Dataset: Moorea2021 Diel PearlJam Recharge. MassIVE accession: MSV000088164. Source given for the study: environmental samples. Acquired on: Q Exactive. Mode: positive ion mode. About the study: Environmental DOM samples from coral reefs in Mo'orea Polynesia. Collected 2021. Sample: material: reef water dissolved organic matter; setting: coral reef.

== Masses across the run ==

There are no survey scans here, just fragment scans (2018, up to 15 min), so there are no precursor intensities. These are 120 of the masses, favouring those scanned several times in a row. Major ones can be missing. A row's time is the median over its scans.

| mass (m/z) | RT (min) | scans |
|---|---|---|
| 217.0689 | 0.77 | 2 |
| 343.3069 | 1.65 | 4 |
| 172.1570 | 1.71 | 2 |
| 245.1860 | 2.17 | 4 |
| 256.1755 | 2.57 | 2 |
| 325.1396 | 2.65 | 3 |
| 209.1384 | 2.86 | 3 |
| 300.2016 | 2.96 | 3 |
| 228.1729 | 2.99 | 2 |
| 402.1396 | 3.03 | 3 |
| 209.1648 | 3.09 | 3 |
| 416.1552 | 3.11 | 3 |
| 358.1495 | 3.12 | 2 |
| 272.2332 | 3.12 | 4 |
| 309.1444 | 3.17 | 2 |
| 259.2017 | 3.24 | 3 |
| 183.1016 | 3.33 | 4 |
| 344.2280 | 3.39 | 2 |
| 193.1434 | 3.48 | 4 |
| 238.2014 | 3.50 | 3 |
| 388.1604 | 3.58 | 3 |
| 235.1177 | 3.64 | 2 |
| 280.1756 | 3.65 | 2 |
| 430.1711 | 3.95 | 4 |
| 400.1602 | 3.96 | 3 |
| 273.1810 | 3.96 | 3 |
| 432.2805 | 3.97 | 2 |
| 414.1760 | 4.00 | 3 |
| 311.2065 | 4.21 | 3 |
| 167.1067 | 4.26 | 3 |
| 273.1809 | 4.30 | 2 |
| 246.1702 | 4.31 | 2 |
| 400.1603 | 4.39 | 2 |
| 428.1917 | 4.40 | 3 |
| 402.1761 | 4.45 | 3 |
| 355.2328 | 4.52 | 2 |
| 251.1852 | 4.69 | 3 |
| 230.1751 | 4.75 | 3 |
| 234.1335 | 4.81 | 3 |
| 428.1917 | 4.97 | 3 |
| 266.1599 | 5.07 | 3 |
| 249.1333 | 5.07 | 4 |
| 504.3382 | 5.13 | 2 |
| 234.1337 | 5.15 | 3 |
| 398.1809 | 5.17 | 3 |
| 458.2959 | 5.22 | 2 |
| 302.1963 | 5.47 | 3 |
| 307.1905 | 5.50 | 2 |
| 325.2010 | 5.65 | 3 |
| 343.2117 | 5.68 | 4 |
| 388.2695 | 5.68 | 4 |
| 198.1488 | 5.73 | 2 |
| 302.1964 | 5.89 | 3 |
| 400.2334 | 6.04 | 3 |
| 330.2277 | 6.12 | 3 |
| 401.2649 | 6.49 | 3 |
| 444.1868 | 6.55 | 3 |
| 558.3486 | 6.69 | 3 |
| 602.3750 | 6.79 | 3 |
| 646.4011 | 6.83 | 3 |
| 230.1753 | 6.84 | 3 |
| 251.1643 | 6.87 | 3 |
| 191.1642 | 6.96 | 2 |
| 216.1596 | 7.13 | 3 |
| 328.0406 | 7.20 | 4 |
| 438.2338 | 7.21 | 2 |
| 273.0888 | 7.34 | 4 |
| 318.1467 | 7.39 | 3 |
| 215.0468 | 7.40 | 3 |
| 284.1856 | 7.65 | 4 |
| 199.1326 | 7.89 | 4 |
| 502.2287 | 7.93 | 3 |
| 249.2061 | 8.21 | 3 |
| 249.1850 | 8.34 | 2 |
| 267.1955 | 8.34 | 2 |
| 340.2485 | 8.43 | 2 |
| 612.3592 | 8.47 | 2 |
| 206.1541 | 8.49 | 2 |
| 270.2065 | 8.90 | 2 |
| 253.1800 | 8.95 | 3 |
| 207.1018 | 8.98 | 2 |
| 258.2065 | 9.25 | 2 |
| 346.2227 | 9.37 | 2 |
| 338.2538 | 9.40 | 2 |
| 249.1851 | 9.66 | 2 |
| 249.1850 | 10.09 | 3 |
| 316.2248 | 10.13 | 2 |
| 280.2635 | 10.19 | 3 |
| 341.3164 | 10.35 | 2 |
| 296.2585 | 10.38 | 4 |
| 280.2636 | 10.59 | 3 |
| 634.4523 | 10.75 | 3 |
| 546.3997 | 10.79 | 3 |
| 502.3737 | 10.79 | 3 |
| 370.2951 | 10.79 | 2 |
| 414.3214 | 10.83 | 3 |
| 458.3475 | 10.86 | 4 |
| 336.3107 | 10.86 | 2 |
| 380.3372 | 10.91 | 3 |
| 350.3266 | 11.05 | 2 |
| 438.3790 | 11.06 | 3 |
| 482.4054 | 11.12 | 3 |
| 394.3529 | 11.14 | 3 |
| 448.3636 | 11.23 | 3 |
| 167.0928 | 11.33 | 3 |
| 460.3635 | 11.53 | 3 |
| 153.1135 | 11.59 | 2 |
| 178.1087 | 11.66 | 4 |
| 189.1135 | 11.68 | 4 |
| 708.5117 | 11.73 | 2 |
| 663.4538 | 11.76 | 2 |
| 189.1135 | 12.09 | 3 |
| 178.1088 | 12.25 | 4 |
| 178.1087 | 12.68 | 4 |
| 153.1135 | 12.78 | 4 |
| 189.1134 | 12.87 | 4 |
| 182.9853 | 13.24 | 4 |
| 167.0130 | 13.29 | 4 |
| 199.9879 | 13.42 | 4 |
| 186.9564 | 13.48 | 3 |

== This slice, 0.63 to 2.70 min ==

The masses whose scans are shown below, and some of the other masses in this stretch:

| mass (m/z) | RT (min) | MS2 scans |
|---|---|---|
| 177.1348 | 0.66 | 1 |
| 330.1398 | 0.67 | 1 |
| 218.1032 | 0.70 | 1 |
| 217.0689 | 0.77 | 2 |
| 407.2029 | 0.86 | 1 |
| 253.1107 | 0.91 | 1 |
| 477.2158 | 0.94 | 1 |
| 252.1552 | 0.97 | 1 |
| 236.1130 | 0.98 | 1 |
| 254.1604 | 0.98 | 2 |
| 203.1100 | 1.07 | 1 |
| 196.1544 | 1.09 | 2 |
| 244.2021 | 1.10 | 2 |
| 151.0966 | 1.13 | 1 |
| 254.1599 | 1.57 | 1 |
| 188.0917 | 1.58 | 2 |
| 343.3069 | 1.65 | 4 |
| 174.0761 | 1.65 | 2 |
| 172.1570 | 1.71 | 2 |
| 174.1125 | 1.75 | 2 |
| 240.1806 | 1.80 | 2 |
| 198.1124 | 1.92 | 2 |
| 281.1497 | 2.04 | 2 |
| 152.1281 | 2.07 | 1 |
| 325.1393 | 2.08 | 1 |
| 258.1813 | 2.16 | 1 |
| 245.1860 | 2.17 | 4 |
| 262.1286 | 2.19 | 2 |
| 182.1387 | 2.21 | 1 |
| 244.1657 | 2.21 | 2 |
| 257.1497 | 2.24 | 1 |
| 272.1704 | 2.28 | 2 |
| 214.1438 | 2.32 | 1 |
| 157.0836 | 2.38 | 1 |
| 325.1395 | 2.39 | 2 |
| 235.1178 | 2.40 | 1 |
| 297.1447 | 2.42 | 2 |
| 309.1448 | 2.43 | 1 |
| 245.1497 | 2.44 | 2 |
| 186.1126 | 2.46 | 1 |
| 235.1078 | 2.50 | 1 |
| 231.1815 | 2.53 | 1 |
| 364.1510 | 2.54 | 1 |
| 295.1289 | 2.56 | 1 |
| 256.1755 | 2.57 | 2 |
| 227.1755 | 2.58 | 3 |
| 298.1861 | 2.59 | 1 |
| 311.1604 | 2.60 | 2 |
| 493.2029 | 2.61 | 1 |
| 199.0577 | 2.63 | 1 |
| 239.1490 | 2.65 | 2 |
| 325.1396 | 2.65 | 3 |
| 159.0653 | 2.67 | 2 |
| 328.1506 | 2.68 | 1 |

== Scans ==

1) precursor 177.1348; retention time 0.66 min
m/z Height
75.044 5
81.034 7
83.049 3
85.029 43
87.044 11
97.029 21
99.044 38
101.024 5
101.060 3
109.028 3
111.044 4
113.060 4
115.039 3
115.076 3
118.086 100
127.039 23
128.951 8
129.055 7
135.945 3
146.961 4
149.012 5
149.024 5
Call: Ranked ion formulas (unconfirmed): C6H17N4O2+, score 0.17. Low-mass fragments fit 118.086 C5H12NO2+.

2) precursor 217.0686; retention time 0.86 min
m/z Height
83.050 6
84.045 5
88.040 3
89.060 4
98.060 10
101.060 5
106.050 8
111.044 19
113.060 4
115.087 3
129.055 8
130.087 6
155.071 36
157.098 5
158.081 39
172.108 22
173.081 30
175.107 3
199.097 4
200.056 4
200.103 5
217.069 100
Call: Tentative composition C7H14NaO6+. A better scan would help confirm this.

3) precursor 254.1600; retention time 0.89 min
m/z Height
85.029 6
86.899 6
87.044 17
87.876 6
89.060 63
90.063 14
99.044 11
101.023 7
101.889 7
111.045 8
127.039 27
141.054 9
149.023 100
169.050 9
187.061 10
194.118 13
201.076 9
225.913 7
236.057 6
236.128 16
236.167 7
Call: Tentative composition C11H20N5O2+. A better scan would help confirm this.

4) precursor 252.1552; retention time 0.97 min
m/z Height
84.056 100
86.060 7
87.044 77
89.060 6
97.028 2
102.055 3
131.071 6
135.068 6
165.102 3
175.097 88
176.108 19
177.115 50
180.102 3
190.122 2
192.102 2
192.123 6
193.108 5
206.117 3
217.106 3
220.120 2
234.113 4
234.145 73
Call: Ranked ion formulas (unconfirmed): C9H22N3O5+, score 0.86. The first would be C9H21N3O5 as [M+H]+. Assuming C9H22N3O5+: fragment formulas: 234.145 C9H20N3O4+, 193.108 C8H17O5+, 192.123 C8H18NO4+, 175.097 C8H15O4+, 131.071 C6H11O3+, 89.060 C4H9O2+, 87.044 C4H7O2+, 84.056 C3H6N3+. Mass differences fit H2O to 234.145.

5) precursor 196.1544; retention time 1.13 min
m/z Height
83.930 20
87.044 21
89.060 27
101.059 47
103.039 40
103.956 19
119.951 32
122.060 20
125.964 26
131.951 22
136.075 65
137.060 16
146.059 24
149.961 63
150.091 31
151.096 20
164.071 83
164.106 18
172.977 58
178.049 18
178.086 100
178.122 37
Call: Tentative composition C8H22NO4+. A better scan would help confirm this.

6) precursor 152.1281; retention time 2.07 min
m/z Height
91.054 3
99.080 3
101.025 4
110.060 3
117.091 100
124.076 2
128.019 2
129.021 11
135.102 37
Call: C6H18NO3+; most likely C6H14O3 as [M+NH4]+. No structure assigned. Confidence 0.97.
Ranked candidates for C6H14O3 [M+NH4]+: Trimethylolpropane, CCC(CO)(CO)CO (0.25); 1,1'-oxydi-2-propanol, CC(O)COCC(C)O (0.13); 3-(3-hydroxypropoxy)propan-1-ol, OCCCOCCCO (0.03); none of these (0.59)
Assigned peaks: 135.102 = C6H15O3+ (loss of NH3); 117.091 = C6H13O2+ (loss of H2O + NH3)

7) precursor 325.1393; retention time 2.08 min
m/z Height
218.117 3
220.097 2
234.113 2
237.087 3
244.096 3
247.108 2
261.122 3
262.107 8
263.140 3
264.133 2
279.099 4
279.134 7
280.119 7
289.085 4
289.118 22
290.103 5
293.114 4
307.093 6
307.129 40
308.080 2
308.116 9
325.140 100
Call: Composition C15H21N2O6+; not identified further. Confidence 0.99.
Assigned peaks: 325.140 = C15H21N2O6+ (precursor); 307.129 = C15H19N2O5+ (loss of H2O); 293.114 = C14H17N2O5+ (loss of CH4O); 290.103 = C15H16NO5+ (loss of H2O + NH3); 289.118 = C15H17N2O4+ (loss of 2 H2O); 280.119 = C14H18NO5+ (loss of CH3NO); 279.134 = C14H19N2O4+ (loss of CH2O2); 263.140 = C14H19N2O3+ (loss of CH2O3); 262.107 = C14H16NO4+ (loss of CH5NO2); 247.108 = C13H15N2O3+ (loss of C2H6O3); 237.087 = C11H13N2O4+ (loss of C4H8O2); 234.113 = C13H16NO3+ (loss of C2H5NO3); 220.097 = C12H14NO3+; 218.117 = C13H16NO2+

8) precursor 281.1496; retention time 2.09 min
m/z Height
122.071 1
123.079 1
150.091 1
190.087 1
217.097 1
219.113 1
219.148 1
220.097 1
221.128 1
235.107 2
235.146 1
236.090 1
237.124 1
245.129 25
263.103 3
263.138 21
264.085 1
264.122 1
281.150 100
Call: Composition C14H21N2O4+; not identified further. Confidence 0.99.
Ranked candidates for C14H20N2O4 [M+H]+: NCCCC(NC(Cc1ccccc1)C(=O)O)C(=O)O (0.16); 2,5-bis(propylamino)terephthalic acid, CCCNc1cc(C(=O)O)c(NCCC)cc1C(=O)O (0.09); none of these (0.75)
Assigned peaks: 281.150 = C14H21N2O4+ (precursor); 263.138 = C14H19N2O3+ (loss of H2O); 245.129 = C14H17N2O2+ (loss of 2 H2O); 235.107 = C12H15N2O3+ (loss of C2H6O)

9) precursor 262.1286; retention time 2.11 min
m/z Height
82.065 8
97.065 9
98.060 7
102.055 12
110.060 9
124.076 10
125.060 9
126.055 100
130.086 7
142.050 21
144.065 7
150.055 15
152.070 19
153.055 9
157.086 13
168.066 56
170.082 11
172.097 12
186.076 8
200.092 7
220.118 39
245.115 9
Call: Composition C11H20NO6+; not identified further. Confidence 1.00.
Assigned peaks: 220.118 = C9H18NO5+ (loss of C2H2O); 200.092 = C9H14NO4+ (loss of C2H6O2); 186.076 = C8H12NO4+ (loss of C3H8O2); 172.097 = C8H14NO3+ (loss of C3H6O3); 170.082 = C8H12NO3+ (loss of C3H8O3); 168.066 = C8H10NO3+; 157.086 = C8H13O3+; 153.055 = C8H9O3+; 152.070 = C8H10NO2+; 150.055 = C8H8NO2+; 144.065 = C6H10NO3+; 142.050 = C6H8NO3+; 130.086 = C6H12NO2+; 126.055 = C6H8NO2+; 125.060 = C7H9O2+; 124.076 = C7H10NO+; 110.060 = C6H8NO+; 102.055 = C4H8NO2+; 98.060 = C5H8NO+; 97.065 = C6H9O+; 82.065 = C5H8N+

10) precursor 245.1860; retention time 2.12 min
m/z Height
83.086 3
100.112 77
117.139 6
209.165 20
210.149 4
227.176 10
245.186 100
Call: C12H25N2O3+; most likely C12H24N2O3 as [M+H]+. No structure assigned. Confidence 0.99.
Ranked candidates for C12H24N2O3 [M+H]+: 6-(6-aminohexylamino)-6-oxohexanoic acid, NCCCCCCNC(=O)CCCCC(=O)O (in silico) (0.22); none of these (0.78)
Assigned peaks: 245.186 = C12H25N2O3+ (precursor); 227.176 = C12H23N2O2+ (loss of H2O); 210.149 = C12H20NO2+ (loss of H2O + NH3); 209.165 = C12H21N2O+ (loss of 2 H2O); 117.139 = C6H17N2+; 100.112 = C6H14N+; 83.086 = C6H11+

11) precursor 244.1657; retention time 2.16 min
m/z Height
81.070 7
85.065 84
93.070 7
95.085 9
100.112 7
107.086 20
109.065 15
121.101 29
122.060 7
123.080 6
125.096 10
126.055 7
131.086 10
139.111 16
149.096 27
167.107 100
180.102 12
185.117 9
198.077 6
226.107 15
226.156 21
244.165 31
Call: Tentative composition C11H22N3O3+. Confidence 0.75.
Assigned peaks: 244.165 = C11H22N3O3+ (precursor); 185.117 = C10H17O3+ (loss of CH5N3); 180.102 = C10H14NO2+; 167.107 = C10H15O2+ (loss of CH7N3O); 149.096 = C10H13O+; 139.111 = C9H15O+; 131.086 = C10H11+; 126.055 = C6H8NO2+; 125.096 = C8H13O+; 123.080 = C8H11O+; 122.060 = C7H8NO+; 121.101 = C9H13+; 109.065 = C7H9O+; 107.086 = C8H11+; 100.112 = C6H14N+; 95.085 = C7H11+; 93.070 = C7H9+; 85.065 = C5H9O+; 81.070 = C6H9+

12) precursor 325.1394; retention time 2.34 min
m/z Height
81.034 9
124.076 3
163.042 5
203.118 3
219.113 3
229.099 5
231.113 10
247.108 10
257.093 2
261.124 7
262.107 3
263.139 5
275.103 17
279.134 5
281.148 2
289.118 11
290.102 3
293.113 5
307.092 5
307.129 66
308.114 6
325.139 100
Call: C15H21N2O6+; most likely C15H20N2O6 as [M+H]+. No structure assigned. Confidence 0.75.
Assigned peaks: 325.139 = C15H21N2O6+ (precursor); 308.114 = C15H18NO6+ (loss of NH3); 307.129 = C15H19N2O5+ (loss of H2O); 293.113 = C14H17N2O5+ (loss of CH4O); 290.102 = C15H16NO5+ (loss of H2O + NH3); 289.118 = C15H17N2O4+ (loss of 2 H2O); 279.134 = C14H19N2O4+ (loss of CH2O2); 275.103 = C14H15N2O4+; 263.139 = C14H19N2O3+ (loss of CH2O3); 262.107 = C14H16NO4+ (loss of CH5NO2); 261.124 = C14H17N2O3+ (loss of CH2O2 + H2O); 247.108 = C13H15N2O3+ (loss of C2H6O3); 231.113 = C13H15N2O2+ (loss of C2H6O4); 219.113 = C12H15N2O2+; 203.118 = C12H15N2O+; 81.034 = C5H5O+

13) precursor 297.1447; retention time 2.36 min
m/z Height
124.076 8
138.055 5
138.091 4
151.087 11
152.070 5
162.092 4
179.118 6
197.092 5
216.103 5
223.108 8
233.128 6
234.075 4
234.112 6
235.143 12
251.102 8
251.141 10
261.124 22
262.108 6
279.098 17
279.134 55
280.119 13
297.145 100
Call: Composition C14H21N2O5+; not identified further. Confidence 0.99.
Assigned peaks: 297.145 = C14H21N2O5+ (precursor); 280.119 = C14H18NO5+ (loss of NH3); 279.134 = C14H19N2O4+ (loss of H2O); 262.108 = C14H16NO4+ (loss of H2O + NH3); 261.124 = C14H17N2O3+ (loss of 2 H2O); 251.102 = C12H15N2O4+ (loss of C2H6O); 235.143 = C13H19N2O2+ (loss of CH2O3); 234.112 = C13H16NO3+ (loss of CH5NO2); 234.075 = C12H12NO4+; 233.128 = C13H17N2O2+ (loss of CH2O2 + H2O); 223.108 = C11H15N2O3+ (loss of C3H6O2); 216.103 = C13H14NO2+; 197.092 = C9H13N2O3+; 179.118 = C10H15N2O+; 162.092 = C10H12NO+; 152.070 = C8H10NO2+; 151.087 = C8H11N2O+; 138.091 = C8H12NO+; 138.055 = C7H8NO2+; 124.076 = C7H10NO+

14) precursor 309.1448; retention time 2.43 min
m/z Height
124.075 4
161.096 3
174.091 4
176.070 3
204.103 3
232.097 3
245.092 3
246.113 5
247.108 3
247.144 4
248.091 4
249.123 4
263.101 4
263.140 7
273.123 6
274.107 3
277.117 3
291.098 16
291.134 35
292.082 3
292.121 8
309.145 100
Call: Composition C15H21N2O5+; not identified further. Confidence 1.00.
Assigned peaks: 309.145 = C15H21N2O5+ (precursor); 291.134 = C15H19N2O4+ (loss of H2O); 274.107 = C15H16NO4+ (loss of H2O + NH3); 273.123 = C15H17N2O3+ (loss of 2 H2O); 263.140 = C14H19N2O3+ (loss of CH2O2); 249.123 = C13H17N2O3+ (loss of C2H4O2); 248.091 = C13H14NO4+ (loss of C2H7NO); 247.144 = C14H19N2O2+ (loss of CH2O3); 247.108 = C13H15N2O3+ (loss of C2H6O2); 246.113 = C14H16NO3+ (loss of CH5NO2); 245.092 = C13H13N2O3+; 232.097 = C13H14NO3+ (loss of C2H7NO2); 204.103 = C12H14NO2+; 176.070 = C10H10NO2+; 174.091 = C11H12NO+; 161.096 = C11H13O+; 124.075 = C7H10NO+

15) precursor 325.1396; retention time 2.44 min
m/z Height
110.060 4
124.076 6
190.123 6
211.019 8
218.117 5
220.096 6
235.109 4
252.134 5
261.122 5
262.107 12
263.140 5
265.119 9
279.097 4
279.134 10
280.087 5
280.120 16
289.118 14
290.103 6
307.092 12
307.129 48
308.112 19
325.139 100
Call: Composition C15H21N2O6+; not identified further. Confidence 0.99.
Assigned peaks: 325.139 = C15H21N2O6+ (precursor); 308.112 = C15H18NO6+ (loss of NH3); 307.129 = C15H19N2O5+ (loss of H2O); 290.103 = C15H16NO5+ (loss of H2O + NH3); 289.118 = C15H17N2O4+ (loss of 2 H2O); 279.134 = C14H19N2O4+ (loss of CH2O2); 279.097 = C13H15N2O5+ (loss of C2H6O); 265.119 = C13H17N2O4+ (loss of C2H4O2); 263.140 = C14H19N2O3+ (loss of CH2O3); 262.107 = C14H16NO4+ (loss of CH5NO2); 220.096 = C12H14NO3+; 218.117 = C13H16NO2+; 190.123 = C12H16NO+; 124.076 = C7H10NO+; 110.060 = C6H8NO+

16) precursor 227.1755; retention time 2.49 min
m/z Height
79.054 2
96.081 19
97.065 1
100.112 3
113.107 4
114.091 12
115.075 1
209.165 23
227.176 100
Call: Composition C12H23N2O2+; not identified further. Confidence 0.99.
Assigned peaks: 227.176 = C12H23N2O2+ (precursor); 209.165 = C12H21N2O+ (loss of H2O); 114.091 = C6H12NO+; 113.107 = C6H13N2+; 100.112 = C6H14N+; 96.081 = C6H10N+; 79.054 = C6H7+

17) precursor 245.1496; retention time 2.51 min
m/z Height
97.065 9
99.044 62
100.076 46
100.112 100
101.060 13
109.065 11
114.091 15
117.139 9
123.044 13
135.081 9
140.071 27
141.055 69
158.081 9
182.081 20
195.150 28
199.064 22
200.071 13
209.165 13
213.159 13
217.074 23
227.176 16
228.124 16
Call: Composition C11H21N2O4+; not identified further. Confidence 0.99.
Assigned peaks: 228.124 = C11H18NO4+ (loss of NH3); 182.081 = C9H12NO3+; 158.081 = C7H12NO3+ (loss of C4H9NO); 141.055 = C7H9O3+; 140.071 = C7H10NO2+; 135.081 = C9H11O+; 123.044 = C7H7O2+; 117.139 = C6H17N2+; 114.091 = C6H12NO+; 109.065 = C7H9O+; 101.060 = C5H9O2+; 100.112 = C6H14N+; 100.076 = C5H10NO+; 99.044 = C5H7O2+; 97.065 = C6H9O+

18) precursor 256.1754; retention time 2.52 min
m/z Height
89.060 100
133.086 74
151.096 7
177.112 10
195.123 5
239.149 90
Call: C10H22O6, seen as [M+NH4]+; assigned to pentaethylene glycol, OCCOCCOCCOCCOCCO. Confidence 0.91.
Ranked candidates for C10H22O6 [M+NH4]+: pentaethylene glycol, OCCOCCOCCOCCOCCO (0.91); none of these (0.09)
Assigned peaks: 239.149 = C10H23O6+ (loss of NH3); 195.123 = C8H19O5+ (*OCCOCCOCCOCCO); 177.112 = C8H17O4+ (*CCOCCOCCOCCO); 151.096 = C6H15O4+ (*OCCOCCOCCO); 133.086 = C6H13O3+ (*CCOCCOCCO); 89.060 = C4H9O2+ (*CCOCCO)

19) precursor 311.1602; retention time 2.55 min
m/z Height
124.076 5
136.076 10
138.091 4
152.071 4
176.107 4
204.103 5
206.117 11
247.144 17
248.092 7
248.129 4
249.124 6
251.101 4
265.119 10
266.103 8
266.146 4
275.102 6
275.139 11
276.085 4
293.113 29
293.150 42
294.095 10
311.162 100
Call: Composition C15H23N2O5+; not identified further. Another ion of the same compound would help confirm this. Confidence 0.94.
Assigned peaks: 311.162 = C15H23N2O5+ (precursor); 293.150 = C15H21N2O4+ (loss of H2O); 275.139 = C15H19N2O3+ (loss of 2 H2O); 266.103 = C13H16NO5+ (loss of C2H7N); 265.119 = C13H17N2O4+ (loss of C2H6O); 249.124 = C13H17N2O3+ (loss of C2H6O2); 248.129 = C14H18NO3+ (loss of CH5NO2); 248.092 = C13H14NO4+; 247.144 = C14H19N2O2+ (loss of CH2O2 + H2O); 206.117 = C12H16NO2+; 204.103 = C12H14NO2+; 176.107 = C11H14NO+; 152.071 = C8H10NO2+; 138.091 = C8H12NO+; 136.076 = C8H10NO+; 124.076 = C7H10NO+

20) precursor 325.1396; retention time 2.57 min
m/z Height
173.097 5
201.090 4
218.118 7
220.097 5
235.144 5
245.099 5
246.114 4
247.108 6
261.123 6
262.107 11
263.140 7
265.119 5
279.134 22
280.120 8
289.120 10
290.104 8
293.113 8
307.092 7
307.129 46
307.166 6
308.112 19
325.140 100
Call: Composition C15H21N2O6+; not identified further. Confidence 0.99.
Assigned peaks: 325.140 = C15H21N2O6+ (precursor); 308.112 = C15H18NO6+ (loss of NH3); 307.129 = C15H19N2O5+ (loss of H2O); 293.113 = C14H17N2O5+ (loss of CH4O); 289.120 = C15H17N2O4+ (loss of 2 H2O); 279.134 = C14H19N2O4+ (loss of CH2O2); 265.119 = C13H17N2O4+ (loss of C2H4O2); 263.140 = C14H19N2O3+ (loss of CH2O3); 262.107 = C14H16NO4+ (loss of CH5NO2); 261.123 = C14H17N2O3+ (loss of CH2O2 + H2O); 247.108 = C13H15N2O3+ (loss of C2H6O3); 235.144 = C13H19N2O2+ (loss of C2H2O4); 220.097 = C12H14NO3+; 218.118 = C13H16NO2+; 173.097 = C12H13O+

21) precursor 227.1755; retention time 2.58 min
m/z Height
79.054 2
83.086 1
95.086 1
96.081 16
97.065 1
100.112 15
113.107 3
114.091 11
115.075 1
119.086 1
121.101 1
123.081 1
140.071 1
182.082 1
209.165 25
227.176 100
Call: Composition C12H23N2O2+; not identified further. Confidence 0.99.
Assigned peaks: 227.176 = C12H23N2O2+ (precursor); 209.165 = C12H21N2O+ (loss of H2O); 114.091 = C6H12NO+; 113.107 = C6H13N2+; 100.112 = C6H14N+; 96.081 = C6H10N+; 79.054 = C6H7+

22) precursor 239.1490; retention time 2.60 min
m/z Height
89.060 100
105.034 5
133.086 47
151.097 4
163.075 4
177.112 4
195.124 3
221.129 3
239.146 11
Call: Appears at about the same time as scan 18, and together they fit one molecule, C10H22O6, as [M+NH4]+ there and [M+H]+ here. That would make the ion C10H23O6+.
Assigned peaks: 239.146 = C10H23O6+ (precursor); 177.112 = C8H17O4+ (loss of C2H6O2); 133.086 = C6H13O3+; 105.034 = C7H5O+; 89.060 = C4H9O2+

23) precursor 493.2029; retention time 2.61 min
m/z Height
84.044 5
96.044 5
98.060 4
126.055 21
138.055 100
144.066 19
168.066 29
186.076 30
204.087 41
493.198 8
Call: Composition C20H33N2O12+; not identified further. A better scan would help confirm this. Confidence 0.95.
Assigned peaks: 493.198 = C20H33N2O12+ (precursor); 204.087 = C8H14NO5+; 186.076 = C8H12NO4+; 168.066 = C8H10NO3+; 144.066 = C6H10NO3+; 138.055 = C7H8NO2+; 126.055 = C6H8NO2+; 96.044 = C5H6NO+; 84.044 = C4H6NO+

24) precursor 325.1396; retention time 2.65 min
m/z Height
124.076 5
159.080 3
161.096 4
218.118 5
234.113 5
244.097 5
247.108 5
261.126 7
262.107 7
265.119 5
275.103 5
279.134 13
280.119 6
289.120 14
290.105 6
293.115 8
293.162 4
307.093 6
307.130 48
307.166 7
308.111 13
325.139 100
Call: Composition C15H21N2O6+; not identified further. Confidence 0.99.
Assigned peaks: 325.139 = C15H21N2O6+ (precursor); 307.130 = C15H19N2O5+ (loss of H2O); 293.115 = C14H17N2O5+ (loss of CH4O); 280.119 = C14H18NO5+ (loss of CH3NO); 279.134 = C14H19N2O4+ (loss of CH2O2); 275.103 = C14H15N2O4+; 265.119 = C13H17N2O4+ (loss of C2H4O2); 262.107 = C14H16NO4+ (loss of CH5NO2); 247.108 = C13H15N2O3+ (loss of C2H6O3); 244.097 = C14H14NO3+; 234.113 = C13H16NO3+ (loss of C2H5NO3); 218.118 = C13H16NO2+; 161.096 = C11H13O+; 159.080 = C11H11O+; 124.076 = C7H10NO+

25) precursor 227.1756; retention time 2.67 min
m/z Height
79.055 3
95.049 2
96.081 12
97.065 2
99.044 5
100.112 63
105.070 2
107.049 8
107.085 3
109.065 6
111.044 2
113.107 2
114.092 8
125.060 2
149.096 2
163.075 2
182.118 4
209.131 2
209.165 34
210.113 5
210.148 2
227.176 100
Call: Composition C12H23N2O2+; not identified further. Confidence 0.99.
Assigned peaks: 227.176 = C12H23N2O2+ (precursor); 209.165 = C12H21N2O+ (loss of H2O); 182.118 = C10H16NO2+ (loss of C2H7N); 114.092 = C6H12NO+; 109.065 = C7H9O+; 107.085 = C8H11+; 107.049 = C7H7O+; 100.112 = C6H14N+; 99.044 = C5H7O2+; 96.081 = C6H10N+; 79.055 = C6H7+

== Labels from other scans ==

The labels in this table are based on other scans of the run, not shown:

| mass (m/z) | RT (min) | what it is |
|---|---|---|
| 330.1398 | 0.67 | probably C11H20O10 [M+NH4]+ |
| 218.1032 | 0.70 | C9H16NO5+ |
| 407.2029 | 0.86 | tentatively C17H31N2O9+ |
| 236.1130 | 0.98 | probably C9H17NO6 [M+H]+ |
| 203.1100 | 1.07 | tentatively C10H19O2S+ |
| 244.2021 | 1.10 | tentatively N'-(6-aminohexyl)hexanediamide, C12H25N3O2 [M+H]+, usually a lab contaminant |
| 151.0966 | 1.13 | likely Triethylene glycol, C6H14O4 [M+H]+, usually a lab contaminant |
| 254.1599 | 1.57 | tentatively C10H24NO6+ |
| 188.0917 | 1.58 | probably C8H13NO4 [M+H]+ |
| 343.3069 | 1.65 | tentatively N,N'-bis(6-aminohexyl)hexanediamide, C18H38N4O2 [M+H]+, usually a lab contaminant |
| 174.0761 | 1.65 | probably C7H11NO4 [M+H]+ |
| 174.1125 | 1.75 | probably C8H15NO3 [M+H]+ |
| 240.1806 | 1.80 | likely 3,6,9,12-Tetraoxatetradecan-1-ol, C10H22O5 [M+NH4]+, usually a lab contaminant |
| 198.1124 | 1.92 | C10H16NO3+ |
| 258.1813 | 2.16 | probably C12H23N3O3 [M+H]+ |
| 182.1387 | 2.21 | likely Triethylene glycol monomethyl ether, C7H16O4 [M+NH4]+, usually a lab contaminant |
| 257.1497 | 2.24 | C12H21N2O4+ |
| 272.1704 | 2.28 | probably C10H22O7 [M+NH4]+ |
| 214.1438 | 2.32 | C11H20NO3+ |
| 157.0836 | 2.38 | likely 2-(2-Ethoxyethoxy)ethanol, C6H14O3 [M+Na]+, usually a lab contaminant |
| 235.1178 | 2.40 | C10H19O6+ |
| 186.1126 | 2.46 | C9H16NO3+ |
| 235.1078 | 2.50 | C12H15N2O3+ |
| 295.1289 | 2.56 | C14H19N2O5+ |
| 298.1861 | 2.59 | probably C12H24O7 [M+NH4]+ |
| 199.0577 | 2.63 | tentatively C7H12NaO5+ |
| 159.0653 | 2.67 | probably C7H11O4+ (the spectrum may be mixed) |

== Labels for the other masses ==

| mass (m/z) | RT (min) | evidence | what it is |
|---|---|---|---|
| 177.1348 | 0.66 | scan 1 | unknown |
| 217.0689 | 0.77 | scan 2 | tentatively C7H14NaO6+ |
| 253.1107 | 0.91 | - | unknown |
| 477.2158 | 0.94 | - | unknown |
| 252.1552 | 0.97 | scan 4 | unknown |
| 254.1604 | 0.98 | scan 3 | tentatively C11H20N5O2+ |
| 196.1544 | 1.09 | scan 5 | tentatively C8H22NO4+ |
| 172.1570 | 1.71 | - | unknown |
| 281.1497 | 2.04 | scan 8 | C14H21N2O4+ |
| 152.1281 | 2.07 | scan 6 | probably C6H14O3 [M+NH4]+ |
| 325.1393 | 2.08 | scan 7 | C15H21N2O6+ |
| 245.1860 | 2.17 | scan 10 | probably C12H24N2O3 [M+H]+ |
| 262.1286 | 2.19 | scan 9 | C11H20NO6+ |
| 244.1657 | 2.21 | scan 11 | tentatively C11H22N3O3+ |
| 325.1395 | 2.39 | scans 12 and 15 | probably C15H20N2O6 [M+H]+ |
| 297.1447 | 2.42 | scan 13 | C14H21N2O5+ |
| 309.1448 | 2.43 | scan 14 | C15H21N2O5+ |
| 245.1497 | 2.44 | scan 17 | C11H21N2O4+ |
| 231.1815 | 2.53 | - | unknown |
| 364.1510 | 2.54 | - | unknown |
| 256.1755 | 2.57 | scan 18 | pentaethylene glycol, C10H22O6 [M+NH4]+, usually a lab contaminant |
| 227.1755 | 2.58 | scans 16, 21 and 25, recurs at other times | C12H23N2O2+ (perhaps background, or a peak's tail) |
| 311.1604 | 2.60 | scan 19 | probably C15H23N2O5+ |
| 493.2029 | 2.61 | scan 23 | probably C20H33N2O12+ |
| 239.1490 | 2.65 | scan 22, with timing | probably [M+H]+ of the molecule that gives 256.1755 (pentaethylene glycol), usually a lab contaminant |
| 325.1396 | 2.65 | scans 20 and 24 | C15H21N2O6+ |
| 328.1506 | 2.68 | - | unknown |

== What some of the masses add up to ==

- At 2.57 min, 2 masses probably come from one molecule, pentaethylene glycol (C10H22O6), usually a lab contaminant: 256.1755 [M+NH4]+ and 239.1490 [M+H]+.